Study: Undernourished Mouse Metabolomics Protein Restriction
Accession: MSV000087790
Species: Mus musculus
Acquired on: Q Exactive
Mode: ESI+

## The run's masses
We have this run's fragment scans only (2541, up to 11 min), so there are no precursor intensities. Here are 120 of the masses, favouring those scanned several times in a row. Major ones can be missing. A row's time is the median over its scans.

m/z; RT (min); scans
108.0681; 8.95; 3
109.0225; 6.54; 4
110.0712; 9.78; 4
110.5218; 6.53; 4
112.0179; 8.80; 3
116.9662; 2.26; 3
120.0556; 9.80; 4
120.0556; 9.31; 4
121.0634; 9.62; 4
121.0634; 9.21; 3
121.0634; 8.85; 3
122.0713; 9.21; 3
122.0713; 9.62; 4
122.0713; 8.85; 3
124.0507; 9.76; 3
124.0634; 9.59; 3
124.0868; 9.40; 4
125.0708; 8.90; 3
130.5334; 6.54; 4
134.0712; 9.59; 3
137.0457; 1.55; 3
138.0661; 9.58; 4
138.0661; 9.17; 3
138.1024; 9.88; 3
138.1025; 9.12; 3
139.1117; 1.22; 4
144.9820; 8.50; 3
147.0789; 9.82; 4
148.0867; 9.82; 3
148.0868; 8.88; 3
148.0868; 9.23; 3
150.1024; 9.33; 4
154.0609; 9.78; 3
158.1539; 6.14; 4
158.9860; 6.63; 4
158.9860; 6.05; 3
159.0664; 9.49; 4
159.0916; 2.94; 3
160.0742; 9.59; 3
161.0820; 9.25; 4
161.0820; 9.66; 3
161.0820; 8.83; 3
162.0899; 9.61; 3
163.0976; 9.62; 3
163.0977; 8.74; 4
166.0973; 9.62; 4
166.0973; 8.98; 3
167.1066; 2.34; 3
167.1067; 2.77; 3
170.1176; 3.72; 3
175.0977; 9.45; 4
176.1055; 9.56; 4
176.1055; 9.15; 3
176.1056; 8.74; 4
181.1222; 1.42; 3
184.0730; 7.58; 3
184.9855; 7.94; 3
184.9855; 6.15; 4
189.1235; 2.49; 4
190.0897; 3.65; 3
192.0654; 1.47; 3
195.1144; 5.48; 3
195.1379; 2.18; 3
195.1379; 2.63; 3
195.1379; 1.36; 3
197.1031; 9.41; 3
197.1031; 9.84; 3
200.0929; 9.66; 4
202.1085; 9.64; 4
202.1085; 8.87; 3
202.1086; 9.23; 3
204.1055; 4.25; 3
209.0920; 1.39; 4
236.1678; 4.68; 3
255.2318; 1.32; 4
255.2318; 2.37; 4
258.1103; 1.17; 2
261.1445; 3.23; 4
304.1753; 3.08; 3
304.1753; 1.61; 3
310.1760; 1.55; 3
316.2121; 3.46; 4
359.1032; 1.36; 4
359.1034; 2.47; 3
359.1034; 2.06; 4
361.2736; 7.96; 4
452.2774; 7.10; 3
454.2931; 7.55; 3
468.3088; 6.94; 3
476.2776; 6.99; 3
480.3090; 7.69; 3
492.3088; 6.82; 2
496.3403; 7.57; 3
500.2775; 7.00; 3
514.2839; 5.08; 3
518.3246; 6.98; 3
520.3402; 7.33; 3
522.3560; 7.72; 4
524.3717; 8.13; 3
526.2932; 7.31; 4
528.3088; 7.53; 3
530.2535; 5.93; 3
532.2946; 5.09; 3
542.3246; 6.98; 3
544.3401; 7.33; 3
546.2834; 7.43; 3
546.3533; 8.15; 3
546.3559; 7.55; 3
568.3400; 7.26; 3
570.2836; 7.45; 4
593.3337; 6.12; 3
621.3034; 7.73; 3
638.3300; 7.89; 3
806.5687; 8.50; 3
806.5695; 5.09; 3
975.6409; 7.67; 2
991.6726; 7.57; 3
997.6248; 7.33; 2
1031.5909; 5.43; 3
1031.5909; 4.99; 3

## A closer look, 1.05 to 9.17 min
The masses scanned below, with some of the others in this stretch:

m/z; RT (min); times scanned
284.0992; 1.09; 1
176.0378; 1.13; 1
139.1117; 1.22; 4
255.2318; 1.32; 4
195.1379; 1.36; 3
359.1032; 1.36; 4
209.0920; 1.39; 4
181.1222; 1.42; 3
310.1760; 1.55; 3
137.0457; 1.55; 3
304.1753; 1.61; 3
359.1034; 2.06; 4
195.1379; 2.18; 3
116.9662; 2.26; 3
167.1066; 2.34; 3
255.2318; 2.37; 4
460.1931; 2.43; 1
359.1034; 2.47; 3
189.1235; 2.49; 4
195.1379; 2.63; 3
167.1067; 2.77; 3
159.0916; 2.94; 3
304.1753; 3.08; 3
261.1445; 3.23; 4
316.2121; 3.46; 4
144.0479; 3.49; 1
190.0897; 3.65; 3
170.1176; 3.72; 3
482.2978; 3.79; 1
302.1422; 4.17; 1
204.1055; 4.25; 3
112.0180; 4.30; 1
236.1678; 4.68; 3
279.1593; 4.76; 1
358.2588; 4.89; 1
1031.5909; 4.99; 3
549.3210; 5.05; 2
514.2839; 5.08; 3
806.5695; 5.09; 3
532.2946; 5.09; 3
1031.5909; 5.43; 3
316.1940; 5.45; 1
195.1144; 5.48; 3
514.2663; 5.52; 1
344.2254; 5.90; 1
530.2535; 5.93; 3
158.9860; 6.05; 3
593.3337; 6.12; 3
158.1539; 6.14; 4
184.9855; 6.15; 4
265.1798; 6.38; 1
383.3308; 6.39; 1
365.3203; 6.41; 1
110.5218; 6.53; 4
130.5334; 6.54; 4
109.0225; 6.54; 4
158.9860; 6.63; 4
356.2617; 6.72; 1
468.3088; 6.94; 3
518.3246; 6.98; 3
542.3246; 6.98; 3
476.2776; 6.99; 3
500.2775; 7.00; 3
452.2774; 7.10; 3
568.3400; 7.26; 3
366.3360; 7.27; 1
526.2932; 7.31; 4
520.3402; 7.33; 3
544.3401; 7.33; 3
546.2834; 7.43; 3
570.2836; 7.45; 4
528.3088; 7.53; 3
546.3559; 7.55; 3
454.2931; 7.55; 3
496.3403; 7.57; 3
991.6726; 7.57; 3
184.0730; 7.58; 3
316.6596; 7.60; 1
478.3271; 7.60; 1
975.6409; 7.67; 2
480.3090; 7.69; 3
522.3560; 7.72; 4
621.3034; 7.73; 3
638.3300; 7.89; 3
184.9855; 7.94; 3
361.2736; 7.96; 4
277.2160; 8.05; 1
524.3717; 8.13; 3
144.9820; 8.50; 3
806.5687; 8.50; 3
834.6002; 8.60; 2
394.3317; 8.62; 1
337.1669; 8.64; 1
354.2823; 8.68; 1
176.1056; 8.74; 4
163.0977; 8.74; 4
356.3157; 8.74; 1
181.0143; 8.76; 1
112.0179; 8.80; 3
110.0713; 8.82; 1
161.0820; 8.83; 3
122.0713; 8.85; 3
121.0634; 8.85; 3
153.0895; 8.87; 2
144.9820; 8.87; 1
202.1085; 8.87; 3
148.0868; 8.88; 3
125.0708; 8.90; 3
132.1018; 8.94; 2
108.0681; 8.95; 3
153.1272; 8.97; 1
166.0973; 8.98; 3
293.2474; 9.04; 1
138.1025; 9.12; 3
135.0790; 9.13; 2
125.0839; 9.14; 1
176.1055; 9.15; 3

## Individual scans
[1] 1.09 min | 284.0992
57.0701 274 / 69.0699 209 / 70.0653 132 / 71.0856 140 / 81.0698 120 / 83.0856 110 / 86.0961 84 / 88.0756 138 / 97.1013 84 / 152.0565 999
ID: [M+H]+ of C10H13N5O5; a weak lead is Guanosine, Nc1nc2c(ncn2C2OC(CO)C(O)C2O)c(=O)[nH]1 or something close to it. This ion alone may not settle the call. Confidence 0.54.
Peak formulas, by exact mass: 152.0565 = C5H6N5O+; 97.1013 = C7H13+; 88.0756 = C4H10NO+; 83.0856 = C6H11+; 81.0698 = C6H9+; 71.0856 = C5H11+; 70.0653 = C4H8N+; 69.0699 = C5H9+; 57.0701 = C4H9+

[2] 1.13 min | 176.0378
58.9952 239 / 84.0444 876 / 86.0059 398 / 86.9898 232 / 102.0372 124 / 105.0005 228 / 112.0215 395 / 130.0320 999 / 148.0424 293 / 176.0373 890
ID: The ion is C6H10NO3S+. Confidence 1.00.
Peak formulas, by exact mass: 176.0373 = precursor; 148.0424 = C5H10NO2S+ loss of CO; 130.0320 = C5H8NOS+ loss of CH2O2; 112.0215 = C5H6NS+ loss of CH2O2 + H2O; 105.0005 = C3H5O2S+ loss of C3H5NO; 102.0372 = C4H8NS+ loss of C2H2O3; 86.9898 = C3H3OS+ loss of C3H7NO2; 86.0059 = C3H4NS+ loss of C3H6O3; 84.0444 = C4H6NO+ loss of C2H4O2S; 58.9952 = C2H3S+

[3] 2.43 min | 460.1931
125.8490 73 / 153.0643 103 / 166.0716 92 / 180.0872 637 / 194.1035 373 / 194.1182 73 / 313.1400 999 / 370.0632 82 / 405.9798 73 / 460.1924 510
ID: Best structure, with high confidence: 5-methyltetrahydrofolic acid, CN1c2c(nc(N)[nH]c2=O)NCC1CNc1ccc(C(=O)NC(CCC(=O)O)C(=O)O)cc1 (C20H25N7O6, [M+H]+). Confidence 0.93. Likely class: Pteridines and derivatives.
Chance of each structure for C20H25N7O6 [M+H]+: 5-methyltetrahydrofolic acid, CN1c2c(nc(N)[nH]c2=O)NCC1CNc1ccc(C(=O)NC(CCC(=O)O)C(=O)O)cc1: 93%; something else: 7%
Peak formulas, by exact mass: 460.1924 = precursor; 194.1182 = C11H16NO2+; 194.1035 = C8H12N5O+ (piece *CC1CNc2nc(N)[nH]c(=O)c2N1C); 153.0643 = C5H7N5O+•

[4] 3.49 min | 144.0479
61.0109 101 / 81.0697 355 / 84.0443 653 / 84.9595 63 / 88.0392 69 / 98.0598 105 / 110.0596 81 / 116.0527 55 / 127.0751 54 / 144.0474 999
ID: The ion is C6H10NOS+. Confidence 0.96.
Chance of each structure for C6H11NO2S [M+H-H2O]+: 3-(1,3-thiazolidin-2-yl)propanoic acid, O=C(O)CCC1NCCS1: 23%; O=C(O)C=CCNCCS (in silico): 13%; something else: 64%
Peak formulas, by exact mass: 144.0474 = precursor; 116.0527 = C5H10NS+ loss of CO; 110.0596 = C6H8NO+ loss of H2S; 98.0598 = C5H8NO+ loss of CH2S; 84.0443 = C4H6NO+ loss of C2H4S; 81.0697 = C6H9+ loss of HNOS; 61.0109 = C2H5S+ loss of C4H5NO

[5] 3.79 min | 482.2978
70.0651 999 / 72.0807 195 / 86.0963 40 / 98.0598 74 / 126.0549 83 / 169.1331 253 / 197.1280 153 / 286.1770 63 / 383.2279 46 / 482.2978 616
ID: Ion C23H40N5O6+, likely [M+H]+ of C23H39N5O6; structure open. Confidence 0.88.
Chance of each structure for C23H39N5O6 [M+H]+: CC(NC(=O)C(NC(=O)C1CCCN1C(=O)C1CCCN1C(=O)C(N)C(C)C)C(C)C)C(=O)O (in silico): 17%; something else: 83%
Peak formulas, by exact mass: 482.2978 = precursor; 383.2279 = C18H31N4O5+ loss of C5H9NO; 197.1280 = C10H17N2O2+; 169.1331 = C9H17N2O+; 126.0549 = C6H8NO2+; 98.0598 = C5H8NO+; 86.0963 = C5H12N+; 72.0807 = C4H10N+; 70.0651 = C4H8N+

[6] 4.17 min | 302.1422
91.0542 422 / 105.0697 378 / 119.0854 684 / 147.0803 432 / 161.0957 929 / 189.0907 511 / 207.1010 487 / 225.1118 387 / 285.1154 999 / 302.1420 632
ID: The ion is C14H24NO4S+. Confidence 0.92.
Peak formulas, by exact mass: 302.1420 = precursor; 285.1154 = C14H21O4S+ loss of NH3; 225.1118 = C12H17O4+ loss of C2H7NS; 207.1010 = C12H15O3+; 189.0907 = C12H13O2+; 161.0957 = C11H13O+; 147.0803 = C10H11O+; 119.0854 = C9H11+; 105.0697 = C8H9+; 91.0542 = C7H7+

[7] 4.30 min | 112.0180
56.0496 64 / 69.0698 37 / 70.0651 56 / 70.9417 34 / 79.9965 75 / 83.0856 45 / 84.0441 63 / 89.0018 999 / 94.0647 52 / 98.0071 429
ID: No annotation.

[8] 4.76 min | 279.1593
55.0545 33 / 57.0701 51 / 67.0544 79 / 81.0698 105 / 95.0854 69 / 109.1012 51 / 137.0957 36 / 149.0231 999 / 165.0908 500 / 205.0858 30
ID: The ion is C16H23O4+. Confidence 1.00.
Peak formulas, by exact mass: 165.0908 = C10H13O2+; 149.0231 = C8H5O3+; 109.1012 = C8H13+; 95.0854 = C7H11+; 81.0698 = C6H9+; 67.0544 = C5H7+; 57.0701 = C4H9+

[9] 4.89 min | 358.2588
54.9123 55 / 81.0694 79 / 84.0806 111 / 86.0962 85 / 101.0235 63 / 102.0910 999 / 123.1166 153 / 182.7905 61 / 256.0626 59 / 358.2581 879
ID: The ion is C19H36NO5+. Confidence 0.90.
Peak formulas, by exact mass: 358.2581 = precursor; 123.1166 = C9H15+; 102.0910 = C5H12NO+; 101.0235 = C4H5O3+; 86.0962 = C5H12N+; 84.0806 = C5H10N+; 81.0694 = C6H9+

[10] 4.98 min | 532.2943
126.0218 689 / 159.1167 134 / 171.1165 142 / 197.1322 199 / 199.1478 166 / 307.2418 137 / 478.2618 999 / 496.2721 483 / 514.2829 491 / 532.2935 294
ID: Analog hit: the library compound | CC(CCCNCC(=O)O)C1CCC2C3C(O)CC4CC(O)CCC4(C)C3CC(O)C12C | [M+H]+ | delta +79.9568 | +O3S. 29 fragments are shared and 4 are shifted. Likely C26H45NO8S, observed as [M+H]+. Treat the relationship as a lead only.
Peak formulas, by exact mass: 532.2935 = precursor; 514.2829 = C26H44NO7S+ loss of H2O; 496.2721 = C26H42NO6S+ loss of 2 H2O; 478.2618 = C26H40NO5S+ loss of 3 H2O; 199.1478 = C15H19+; 197.1322 = C15H17+; 171.1165 = C13H15+; 159.1167 = C12H15+

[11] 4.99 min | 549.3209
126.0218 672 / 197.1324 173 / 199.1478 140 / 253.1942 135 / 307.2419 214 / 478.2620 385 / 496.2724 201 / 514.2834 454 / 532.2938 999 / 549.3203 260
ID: Elutes with scan 10, and the two masses fit one molecule, C26H45NO8S, as [M+H]+ there and [M+NH4]+ here. [M+NH4]+ of C26H45NO8S; a weak lead is CC(CC(O)C(=O)NCCS(=O)(=O)O)C1CCC2C3C(O)CC4CC(O)CCC4(C)C3CC(O)C12C or something close to it. Confidence 0.51. Likely class: Steroids and steroid derivatives.
Chance of each structure for C26H45NO8S [M+NH4]+: CC(CC(O)C(=O)NCCS(=O)(=O)O)C1CCC2C3C(O)CC4CC(O)CCC4(C)C3CC(O)C12C: 25%; CC(CC(O)C(=O)NCCS(=O)(=O)O)C1CC(O)C2C3C(O)CC4CC(O)CCC4(C)C3CCC12C: 7%; something else: 68%
Peak formulas, by exact mass: 549.3203 = precursor; 532.2938 = C26H46NO8S+ loss of NH3; 514.2834 = C26H44NO7S+ loss of H2O + NH3; 496.2724 = C26H42NO6S+ loss of 2 H2O + NH3; 478.2620 = C26H40NO5S+; 253.1942 = C19H25+; 199.1478 = C15H19+; 197.1324 = C15H17+; 126.0218 = C2H8NO3S+

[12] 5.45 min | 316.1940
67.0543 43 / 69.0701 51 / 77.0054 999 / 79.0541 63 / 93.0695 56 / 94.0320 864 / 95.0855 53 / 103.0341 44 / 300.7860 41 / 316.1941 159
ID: The ion is C16H30NO3S+. Confidence 0.92.
Peak formulas, by exact mass: 316.1941 = precursor; 95.0855 = C7H11+; 94.0320 = C2H8NOS+; 93.0695 = C7H9+; 79.0541 = C6H7+; 77.0054 = C2H5OS+; 69.0701 = C5H9+; 67.0543 = C5H7+

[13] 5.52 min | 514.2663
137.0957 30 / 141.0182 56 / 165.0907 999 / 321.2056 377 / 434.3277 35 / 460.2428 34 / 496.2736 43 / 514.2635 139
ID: Ion C25H40NO10+, likely [M+NH4]+ of C25H36O10; structure open. Confidence 0.95.
Chance of each structure for C25H36O10 [M+NH4]+: alpha-CMBHC glucuronide, Cc1c(C)c2c(c(C)c1OC1OC(C(=O)O)C(O)C(O)C1O)CCC(C)(CCCC(C)C(=O)O)O2: 16%; something else: 84%
Peak formulas, by exact mass: 514.2635 = precursor; 321.2056 = C19H29O4+; 165.0907 = C10H13O2+; 141.0182 = C6H5O4+

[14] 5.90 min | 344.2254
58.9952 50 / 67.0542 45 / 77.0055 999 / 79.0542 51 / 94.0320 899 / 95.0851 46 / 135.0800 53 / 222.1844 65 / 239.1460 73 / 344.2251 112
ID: The ion is C18H34NO3S+. Confidence 0.93.
Peak formulas, by exact mass: 344.2251 = precursor; 239.1460 = C14H23OS+; 222.1844 = C14H24NO+; 135.0800 = C9H11O+; 95.0851 = C7H11+; 94.0320 = C2H8NOS+; 79.0542 = C6H7+; 77.0055 = C2H5OS+; 67.0542 = C5H7+; 58.9952 = C2H3S+

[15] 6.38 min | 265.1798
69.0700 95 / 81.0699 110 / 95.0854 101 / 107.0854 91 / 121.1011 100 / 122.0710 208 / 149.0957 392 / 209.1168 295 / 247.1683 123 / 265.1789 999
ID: The ion is C16H25O3+. Confidence 0.99.
Chance of each structure for C16H24O3 [M+H]+: dinor-OPDA, CCC=CCC1C(=O)C=CC1CCCCCC(=O)O: 18%; something else: 82%
Peak formulas, by exact mass: 265.1789 = precursor; 247.1683 = C16H23O2+ loss of H2O; 209.1168 = C12H17O3+ loss of C4H8; 149.0957 = C10H13O+; 121.1011 = C9H13+; 107.0854 = C8H11+; 95.0854 = C7H11+; 81.0699 = C6H9+; 69.0700 = C5H9+

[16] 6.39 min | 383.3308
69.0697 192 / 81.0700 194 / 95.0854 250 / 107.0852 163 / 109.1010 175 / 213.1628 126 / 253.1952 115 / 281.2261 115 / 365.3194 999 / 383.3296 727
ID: The ion is C27H43O+. Confidence 1.00. Likely class: Steroids and steroid derivatives.
Peak formulas, by exact mass: 383.3296 = precursor; 365.3194 = C27H41+ loss of H2O; 281.2261 = C21H29+; 253.1952 = C19H25+; 213.1628 = C16H21+; 109.1010 = C8H13+; 107.0852 = C8H11+; 95.0854 = C7H11+; 81.0700 = C6H9+; 69.0697 = C5H9+

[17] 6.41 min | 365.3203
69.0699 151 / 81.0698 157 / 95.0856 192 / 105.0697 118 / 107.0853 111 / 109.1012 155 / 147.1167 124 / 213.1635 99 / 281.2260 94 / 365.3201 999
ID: The ion is C27H41+. Confidence 0.99.
Chance of each structure for C27H44O2 [M+H-2H2O]+: CC(C)=CCCC(C)C1CCC2C3C(O)C=C4CC(O)CCC4(C)C3CCC12C: 9%; cholesta-5,7-dien-3beta,25-diol, CC(CCCC(C)(C)O)C1CCC2C3=CC=C4CC(O)CCC4(C)C3CCC21C: 4%; something else: 87%
Peak formulas, by exact mass: 365.3201 = precursor; 281.2260 = C21H29+ loss of C6H12; 213.1635 = C16H21+; 147.1167 = C11H15+; 109.1012 = C8H13+; 107.0853 = C8H11+; 105.0697 = C8H9+; 95.0856 = C7H11+; 81.0698 = C6H9+; 69.0699 = C5H9+

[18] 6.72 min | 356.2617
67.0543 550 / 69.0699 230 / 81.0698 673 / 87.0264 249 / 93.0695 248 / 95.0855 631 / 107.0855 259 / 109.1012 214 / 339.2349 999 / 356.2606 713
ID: C20H38NO2S+ fits the precursor's mass; [M+H]+ of C20H37NO2S. Structure not assigned.
Peak formulas, by exact mass: 356.2606 = precursor; 339.2349 = C20H35O2S+ loss of NH3; 109.1012 = C8H13+; 107.0855 = C8H11+; 95.0855 = C7H11+; 93.0695 = C7H9+; 87.0264 = C4H7S+; 81.0698 = C6H9+; 69.0699 = C5H9+; 67.0543 = C5H7+

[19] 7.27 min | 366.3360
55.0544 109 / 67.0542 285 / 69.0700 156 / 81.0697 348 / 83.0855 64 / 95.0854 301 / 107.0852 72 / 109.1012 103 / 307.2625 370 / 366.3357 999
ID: The ion is C23H44NO2+. Confidence 1.00.
Peak formulas, by exact mass: 366.3357 = precursor; 307.2625 = C20H35O2+ loss of C3H9N; 109.1012 = C8H13+; 107.0852 = C8H11+; 95.0854 = C7H11+; 83.0855 = C6H11+; 81.0697 = C6H9+; 69.0700 = C5H9+; 67.0542 = C5H7+; 55.0544 = C4H7+

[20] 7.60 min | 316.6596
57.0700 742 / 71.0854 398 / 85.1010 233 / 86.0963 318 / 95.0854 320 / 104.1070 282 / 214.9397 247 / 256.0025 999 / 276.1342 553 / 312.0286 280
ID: Small ions: 104.1070 C5H14NO+, 95.0854 C7H11+, 86.0963 C5H12N+, 85.1010 C6H13+, 71.0854 C5H11+, 57.0700 C4H9+. Often a marker: 104.1070 (choline); isomers are possible.

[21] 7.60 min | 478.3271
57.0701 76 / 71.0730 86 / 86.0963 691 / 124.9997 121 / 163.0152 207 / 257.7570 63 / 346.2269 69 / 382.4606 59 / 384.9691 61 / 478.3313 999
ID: Small ions: 86.0963 C5H12N+, 57.0701 C4H9+. Often a marker: 86.0963 (leucine or isoleucine immonium); isomers are possible.

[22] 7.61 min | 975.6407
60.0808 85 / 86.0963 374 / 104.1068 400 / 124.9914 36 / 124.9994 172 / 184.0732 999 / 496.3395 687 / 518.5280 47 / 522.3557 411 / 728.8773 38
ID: Small ions: 104.1068 C5H14NO+, 86.0963 C5H12N+, 60.0808 C3H10N+. Often a marker: 104.1068 (choline); isomers are possible.

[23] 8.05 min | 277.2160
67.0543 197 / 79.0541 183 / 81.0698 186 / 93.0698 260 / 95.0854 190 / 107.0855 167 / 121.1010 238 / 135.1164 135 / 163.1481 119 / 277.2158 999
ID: [M+H-H2O]+ of FA 18:3;O, C18H30O3; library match, given at the level the spectrum supports. Only the carbons, unsaturation and extra oxygens of the chain are known.
Peak formulas, by exact mass: 277.2158 = precursor; 163.1481 = C12H19+; 135.1164 = C10H15+; 121.1010 = C9H13+; 107.0855 = C8H11+; 95.0854 = C7H11+; 93.0698 = C7H9+; 81.0698 = C6H9+; 79.0541 = C6H7+; 67.0543 = C5H7+

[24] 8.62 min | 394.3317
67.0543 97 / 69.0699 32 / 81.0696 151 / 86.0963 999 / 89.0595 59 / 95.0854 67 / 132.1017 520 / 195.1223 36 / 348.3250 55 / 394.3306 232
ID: A weak lead: FA 18:2 amide of leucine, C24H43NO3, [M+H]+. Confidence 0.62.
Peak formulas, by exact mass: 394.3306 = precursor; 348.3250 = C23H42NO+ loss of CH2O2; 132.1017 = C6H14NO2+; 95.0854 = C7H11+; 86.0963 = C5H12N+; 81.0696 = C6H9+; 67.0543 = C5H7+

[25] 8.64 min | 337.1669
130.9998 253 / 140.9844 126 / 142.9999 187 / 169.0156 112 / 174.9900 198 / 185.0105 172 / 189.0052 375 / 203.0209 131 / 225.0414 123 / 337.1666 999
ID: Probably not a sample metabolite as such: nickel adduct ion, NiC18H31O2+. Confidence 0.95.

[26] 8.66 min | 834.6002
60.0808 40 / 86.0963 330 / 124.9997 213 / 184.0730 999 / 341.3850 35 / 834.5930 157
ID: Lipid PC 40:6 (C48H84NO8P, [M+H]+); chains and positions are not fixed. Confidence 0.97.
Peak formulas, by exact mass: 834.5930 = precursor; 184.0730 = C5H15NO4P+; 124.9997 = C2H6O4P+; 86.0963 = C5H12N+; 60.0808 = C3H10N+

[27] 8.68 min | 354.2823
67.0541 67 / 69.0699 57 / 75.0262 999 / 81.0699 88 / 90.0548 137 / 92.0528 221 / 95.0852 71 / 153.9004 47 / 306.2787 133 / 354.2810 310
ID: Precursor loses CH4S to 306.2787. Small ions: 95.0852 C7H11+, 90.0548 C3H8NO2+, 81.0699 C6H9+, 69.0699 C5H9+, 67.0541 C5H7+. Tentative formulas, best first: C21H40NOS+, score 0.29.

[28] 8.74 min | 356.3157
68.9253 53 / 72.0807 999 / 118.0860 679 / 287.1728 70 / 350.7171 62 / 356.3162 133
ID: [M+H]+ of C21H41NO3; probably 2-(hexadecanoylamino)pentanoic acid, CCCCCCCCCCCCCCCC(=O)NC(CCC)C(=O)O or a near isomer. Confidence 0.78. Likely class: Carboxylic acids and derivatives.
Chance of each structure for C21H41NO3 [M+H]+: 2-(hexadecanoylamino)pentanoic acid, CCCCCCCCCCCCCCCC(=O)NC(CCC)C(=O)O: 46%; N-Palmitoyl valine, CCCCCCCCCCCCCCCC(=O)NC(C(=O)O)C(C)C: 7%; something else: 47%
Peak formulas, by exact mass: 356.3162 = precursor; 118.0860 = C5H12NO2+; 72.0807 = C4H10N+

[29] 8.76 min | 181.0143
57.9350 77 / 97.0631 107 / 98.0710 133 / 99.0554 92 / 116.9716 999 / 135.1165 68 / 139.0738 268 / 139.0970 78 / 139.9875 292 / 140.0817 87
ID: Probably not a sample metabolite as such: nickel adduct ion, NiC6H9N3+. Confidence 0.60.

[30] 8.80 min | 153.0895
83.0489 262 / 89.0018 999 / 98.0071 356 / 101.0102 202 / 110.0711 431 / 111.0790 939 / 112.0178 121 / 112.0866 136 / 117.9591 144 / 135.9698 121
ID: Precursor loses C2H2O to 111.0790. Small ions: 112.0866 C5H10N3+, 110.0711 C5H8N3+, 83.0489 C5H7O+. Often a marker: 110.0711 (histidine immonium); isomers are possible.

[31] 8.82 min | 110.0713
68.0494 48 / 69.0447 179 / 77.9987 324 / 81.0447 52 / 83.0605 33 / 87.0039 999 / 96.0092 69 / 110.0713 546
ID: Ion C5H8N3+, likely [M+H]+ of C5H7N3; structure open. Much of the strong signal is not assigned to this ion.

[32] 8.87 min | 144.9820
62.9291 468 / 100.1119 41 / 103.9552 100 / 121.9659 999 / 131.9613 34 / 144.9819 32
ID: Reads as inorganic or metal-containing ion. Confidence 0.80.

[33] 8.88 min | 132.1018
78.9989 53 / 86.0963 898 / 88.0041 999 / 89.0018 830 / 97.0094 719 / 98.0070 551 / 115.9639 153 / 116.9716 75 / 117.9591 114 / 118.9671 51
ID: The ion is C6H14NO2+. Much of the strong signal is not assigned to this ion.

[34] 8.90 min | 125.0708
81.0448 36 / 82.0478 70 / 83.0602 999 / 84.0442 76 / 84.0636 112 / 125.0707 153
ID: Ion C6H9N2O+, likely [M+H]+ of C6H8N2O; structure open. Confidence 0.79.
Peak formulas, by exact mass: 125.0707 = precursor; 84.0442 = C4H6NO+ loss of C2H3N; 83.0602 = C4H7N2+ loss of C2H2O

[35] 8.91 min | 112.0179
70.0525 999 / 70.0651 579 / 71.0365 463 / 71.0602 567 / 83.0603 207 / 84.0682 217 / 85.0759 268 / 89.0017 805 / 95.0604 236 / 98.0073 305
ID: Unknown.

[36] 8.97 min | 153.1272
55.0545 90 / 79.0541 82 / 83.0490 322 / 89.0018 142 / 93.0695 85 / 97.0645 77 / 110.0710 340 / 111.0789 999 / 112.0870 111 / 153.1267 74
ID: The ion is C10H17O+. Much of the strong signal is not assigned to this ion.

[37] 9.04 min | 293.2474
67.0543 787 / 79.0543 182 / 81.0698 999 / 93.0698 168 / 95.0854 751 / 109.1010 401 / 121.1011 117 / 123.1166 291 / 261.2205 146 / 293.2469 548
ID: A weak lead: FA 18:3 methyl ester, C19H32O2, [M+H]+. Confidence 0.84.
Peak formulas, by exact mass: 293.2469 = precursor; 261.2205 = C18H29O+ loss of CH4O; 123.1166 = C9H15+; 121.1011 = C9H13+; 109.1010 = C8H13+; 95.0854 = C7H11+; 93.0698 = C7H9+; 81.0698 = C6H9+; 79.0543 = C6H7+; 67.0543 = C5H7+

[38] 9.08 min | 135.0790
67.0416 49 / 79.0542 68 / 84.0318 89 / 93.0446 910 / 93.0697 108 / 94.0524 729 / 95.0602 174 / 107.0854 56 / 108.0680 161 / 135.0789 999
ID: Precursor loses HCN to 108.0680. Small ions: 107.0854 C8H11+, 95.0602 C5H7N2+, 93.0697 C7H9+, 93.0446 C5H5N2+, 79.0542 C6H7+.

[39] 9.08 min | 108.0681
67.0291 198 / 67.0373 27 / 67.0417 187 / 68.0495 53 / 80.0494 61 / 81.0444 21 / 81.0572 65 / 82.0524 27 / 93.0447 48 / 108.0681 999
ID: Precursor loses HCN to 81.0572. Small ions: 93.0447 C5H5N2+, 81.0444 C4H5N2+, 80.0494 C5H6N+, 68.0495 C4H6N+, 67.0291 C3H3N2+.

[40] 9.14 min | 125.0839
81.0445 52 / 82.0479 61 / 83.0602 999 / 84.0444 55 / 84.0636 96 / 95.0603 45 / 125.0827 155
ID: Small ions: 84.0444 C4H6NO+, 83.0602 C4H7N2+, 81.0445 C4H5N2+.

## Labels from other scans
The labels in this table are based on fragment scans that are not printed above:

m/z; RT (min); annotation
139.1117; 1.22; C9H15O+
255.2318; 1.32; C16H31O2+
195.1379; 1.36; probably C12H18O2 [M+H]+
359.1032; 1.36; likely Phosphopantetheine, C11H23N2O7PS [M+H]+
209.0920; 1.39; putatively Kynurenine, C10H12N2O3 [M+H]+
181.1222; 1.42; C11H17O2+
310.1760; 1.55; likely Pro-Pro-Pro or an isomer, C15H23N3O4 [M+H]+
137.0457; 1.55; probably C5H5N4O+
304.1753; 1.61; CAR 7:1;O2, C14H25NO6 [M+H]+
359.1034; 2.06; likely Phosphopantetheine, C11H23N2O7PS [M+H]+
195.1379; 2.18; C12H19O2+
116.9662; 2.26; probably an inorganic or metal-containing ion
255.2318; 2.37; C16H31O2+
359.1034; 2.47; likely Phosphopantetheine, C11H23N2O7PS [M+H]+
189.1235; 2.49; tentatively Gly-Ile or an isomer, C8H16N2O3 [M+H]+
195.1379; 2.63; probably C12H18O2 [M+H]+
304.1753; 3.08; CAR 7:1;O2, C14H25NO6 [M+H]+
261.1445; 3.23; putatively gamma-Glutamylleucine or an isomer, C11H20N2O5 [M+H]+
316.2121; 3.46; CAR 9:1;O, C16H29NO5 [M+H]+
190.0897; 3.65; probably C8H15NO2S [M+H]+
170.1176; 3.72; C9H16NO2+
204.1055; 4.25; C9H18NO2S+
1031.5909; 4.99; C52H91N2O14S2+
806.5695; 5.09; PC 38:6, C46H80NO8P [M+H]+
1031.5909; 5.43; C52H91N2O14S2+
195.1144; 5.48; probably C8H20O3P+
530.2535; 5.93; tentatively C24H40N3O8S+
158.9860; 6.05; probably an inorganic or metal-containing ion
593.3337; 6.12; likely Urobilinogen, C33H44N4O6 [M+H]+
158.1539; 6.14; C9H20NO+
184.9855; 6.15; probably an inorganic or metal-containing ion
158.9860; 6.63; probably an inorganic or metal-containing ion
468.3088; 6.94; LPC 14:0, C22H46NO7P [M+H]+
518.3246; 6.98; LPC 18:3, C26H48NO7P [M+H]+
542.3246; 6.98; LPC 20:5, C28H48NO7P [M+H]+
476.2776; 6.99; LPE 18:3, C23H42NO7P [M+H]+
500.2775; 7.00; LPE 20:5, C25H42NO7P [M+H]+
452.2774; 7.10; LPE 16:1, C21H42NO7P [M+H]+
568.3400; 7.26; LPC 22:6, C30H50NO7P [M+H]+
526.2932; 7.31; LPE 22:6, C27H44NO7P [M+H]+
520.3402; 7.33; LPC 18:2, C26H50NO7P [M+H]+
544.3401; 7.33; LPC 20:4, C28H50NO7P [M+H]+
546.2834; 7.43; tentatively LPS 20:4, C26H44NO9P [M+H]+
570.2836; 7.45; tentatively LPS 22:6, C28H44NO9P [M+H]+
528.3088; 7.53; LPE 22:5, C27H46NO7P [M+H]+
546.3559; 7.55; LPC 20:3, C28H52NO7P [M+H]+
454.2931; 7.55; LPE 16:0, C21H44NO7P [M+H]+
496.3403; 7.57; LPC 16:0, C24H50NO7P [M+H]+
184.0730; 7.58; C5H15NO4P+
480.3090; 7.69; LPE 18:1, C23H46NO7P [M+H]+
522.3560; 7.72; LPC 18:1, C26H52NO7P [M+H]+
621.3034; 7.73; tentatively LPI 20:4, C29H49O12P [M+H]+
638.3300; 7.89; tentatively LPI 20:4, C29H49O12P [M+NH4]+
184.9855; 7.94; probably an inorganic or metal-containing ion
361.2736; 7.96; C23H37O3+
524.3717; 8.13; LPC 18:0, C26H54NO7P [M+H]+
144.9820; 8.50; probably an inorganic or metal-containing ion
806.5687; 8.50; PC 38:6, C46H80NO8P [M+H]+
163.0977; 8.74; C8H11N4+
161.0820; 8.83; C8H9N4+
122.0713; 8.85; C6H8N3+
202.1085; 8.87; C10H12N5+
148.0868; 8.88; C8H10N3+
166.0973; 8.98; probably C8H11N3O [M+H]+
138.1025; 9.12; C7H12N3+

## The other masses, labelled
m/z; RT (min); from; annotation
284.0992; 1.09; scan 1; tentatively Guanosine or an isomer, C10H13N5O5 [M+H]+
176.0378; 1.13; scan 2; C6H10NO3S+
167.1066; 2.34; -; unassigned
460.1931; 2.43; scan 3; 5-methyltetrahydrofolic acid, C20H25N7O6 [M+H]+
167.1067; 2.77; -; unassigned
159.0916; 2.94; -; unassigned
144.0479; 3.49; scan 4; C6H10NOS+
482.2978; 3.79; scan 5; probably C23H39N5O6 [M+H]+
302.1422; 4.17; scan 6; C14H24NO4S+
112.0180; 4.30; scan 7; unassigned
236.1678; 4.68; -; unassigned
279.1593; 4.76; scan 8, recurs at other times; C16H23O4+ (perhaps background, or a peak's tail)
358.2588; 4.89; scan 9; C19H36NO5+
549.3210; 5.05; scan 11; tentatively CC(CC(O)C(=O)NCCS(=O)(=O)O)C1CCC2C3C(O)CC4CC(O)CCC4(C)C3CC(O)C12C or an isomer, C26H45NO8S [M+NH4]+
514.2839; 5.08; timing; probably [M+H-H2O]+ of the molecule that gives 549.3210 (C26H45NO8S)
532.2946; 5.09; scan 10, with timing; probably [M+H]+ of the molecule that gives 549.3210 (C26H45NO8S)
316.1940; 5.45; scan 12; C16H30NO3S+
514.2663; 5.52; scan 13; probably C25H36O10 [M+NH4]+
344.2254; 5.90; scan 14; C18H34NO3S+
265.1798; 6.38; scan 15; C16H25O3+
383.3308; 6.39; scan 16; C27H43O+
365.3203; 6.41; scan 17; C27H41+
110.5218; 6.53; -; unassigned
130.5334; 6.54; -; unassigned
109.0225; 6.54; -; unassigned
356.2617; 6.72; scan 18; probably C20H37NO2S [M+H]+
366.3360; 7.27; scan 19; C23H44NO2+
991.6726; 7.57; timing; probably [2M+H]+ of the molecule that gives 496.3403 (LPC 16:0)
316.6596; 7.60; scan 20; unassigned
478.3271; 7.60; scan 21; unassigned
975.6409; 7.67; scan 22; unassigned
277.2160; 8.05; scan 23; putatively FA 18:3;O, C18H30O3 [M+H-H2O]+
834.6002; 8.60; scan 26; PC 40:6, C48H84NO8P [M+H]+
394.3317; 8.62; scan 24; tentatively FA 18:2 amide of leucine, C24H43NO3 [M+H]+
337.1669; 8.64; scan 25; probably a nickel adduct ion
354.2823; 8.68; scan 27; unassigned
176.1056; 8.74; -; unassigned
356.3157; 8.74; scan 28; likely 2-(hexadecanoylamino)pentanoic acid or an isomer, C21H41NO3 [M+H]+
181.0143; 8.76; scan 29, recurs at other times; probably a nickel adduct ion (perhaps background, or a peak's tail)
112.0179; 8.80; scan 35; unassigned
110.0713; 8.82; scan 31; probably C5H7N3 [M+H]+ (the spectrum may be mixed)
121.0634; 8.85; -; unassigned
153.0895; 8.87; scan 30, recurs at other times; unassigned (perhaps background, or a peak's tail)
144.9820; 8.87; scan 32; probably an inorganic or metal-containing ion
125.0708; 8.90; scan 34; probably C6H8N2O [M+H]+
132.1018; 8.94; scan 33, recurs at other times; probably C6H14NO2+ (the spectrum may be mixed) (perhaps background, or a peak's tail)
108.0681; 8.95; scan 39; unassigned
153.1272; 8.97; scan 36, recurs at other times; probably C10H17O+ (the spectrum may be mixed) (perhaps background, or a peak's tail)
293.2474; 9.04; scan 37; tentatively FA 18:3 methyl ester, C19H32O2 [M+H]+
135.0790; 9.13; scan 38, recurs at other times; unassigned (perhaps background, or a peak's tail)
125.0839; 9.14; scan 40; unassigned
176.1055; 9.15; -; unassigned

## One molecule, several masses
- At 5.05 min, 3 masses probably come from one molecule, tentatively CC(CC(O)C(=O)NCCS(=O)(=O)O)C1CCC2C3C(O)CC4CC(O)CCC4(C)C3CC(O)C12C or an isomer (C26H45NO8S): 549.3210 [M+NH4]+, 532.2946 [M+H]+ and 514.2839 [M+H-H2O]+.
- At 7.57 min, 2 masses probably come from one molecule, LPC 16:0 (C24H50NO7P): 496.3403 [M+H]+ and 991.6726 [2M+H]+.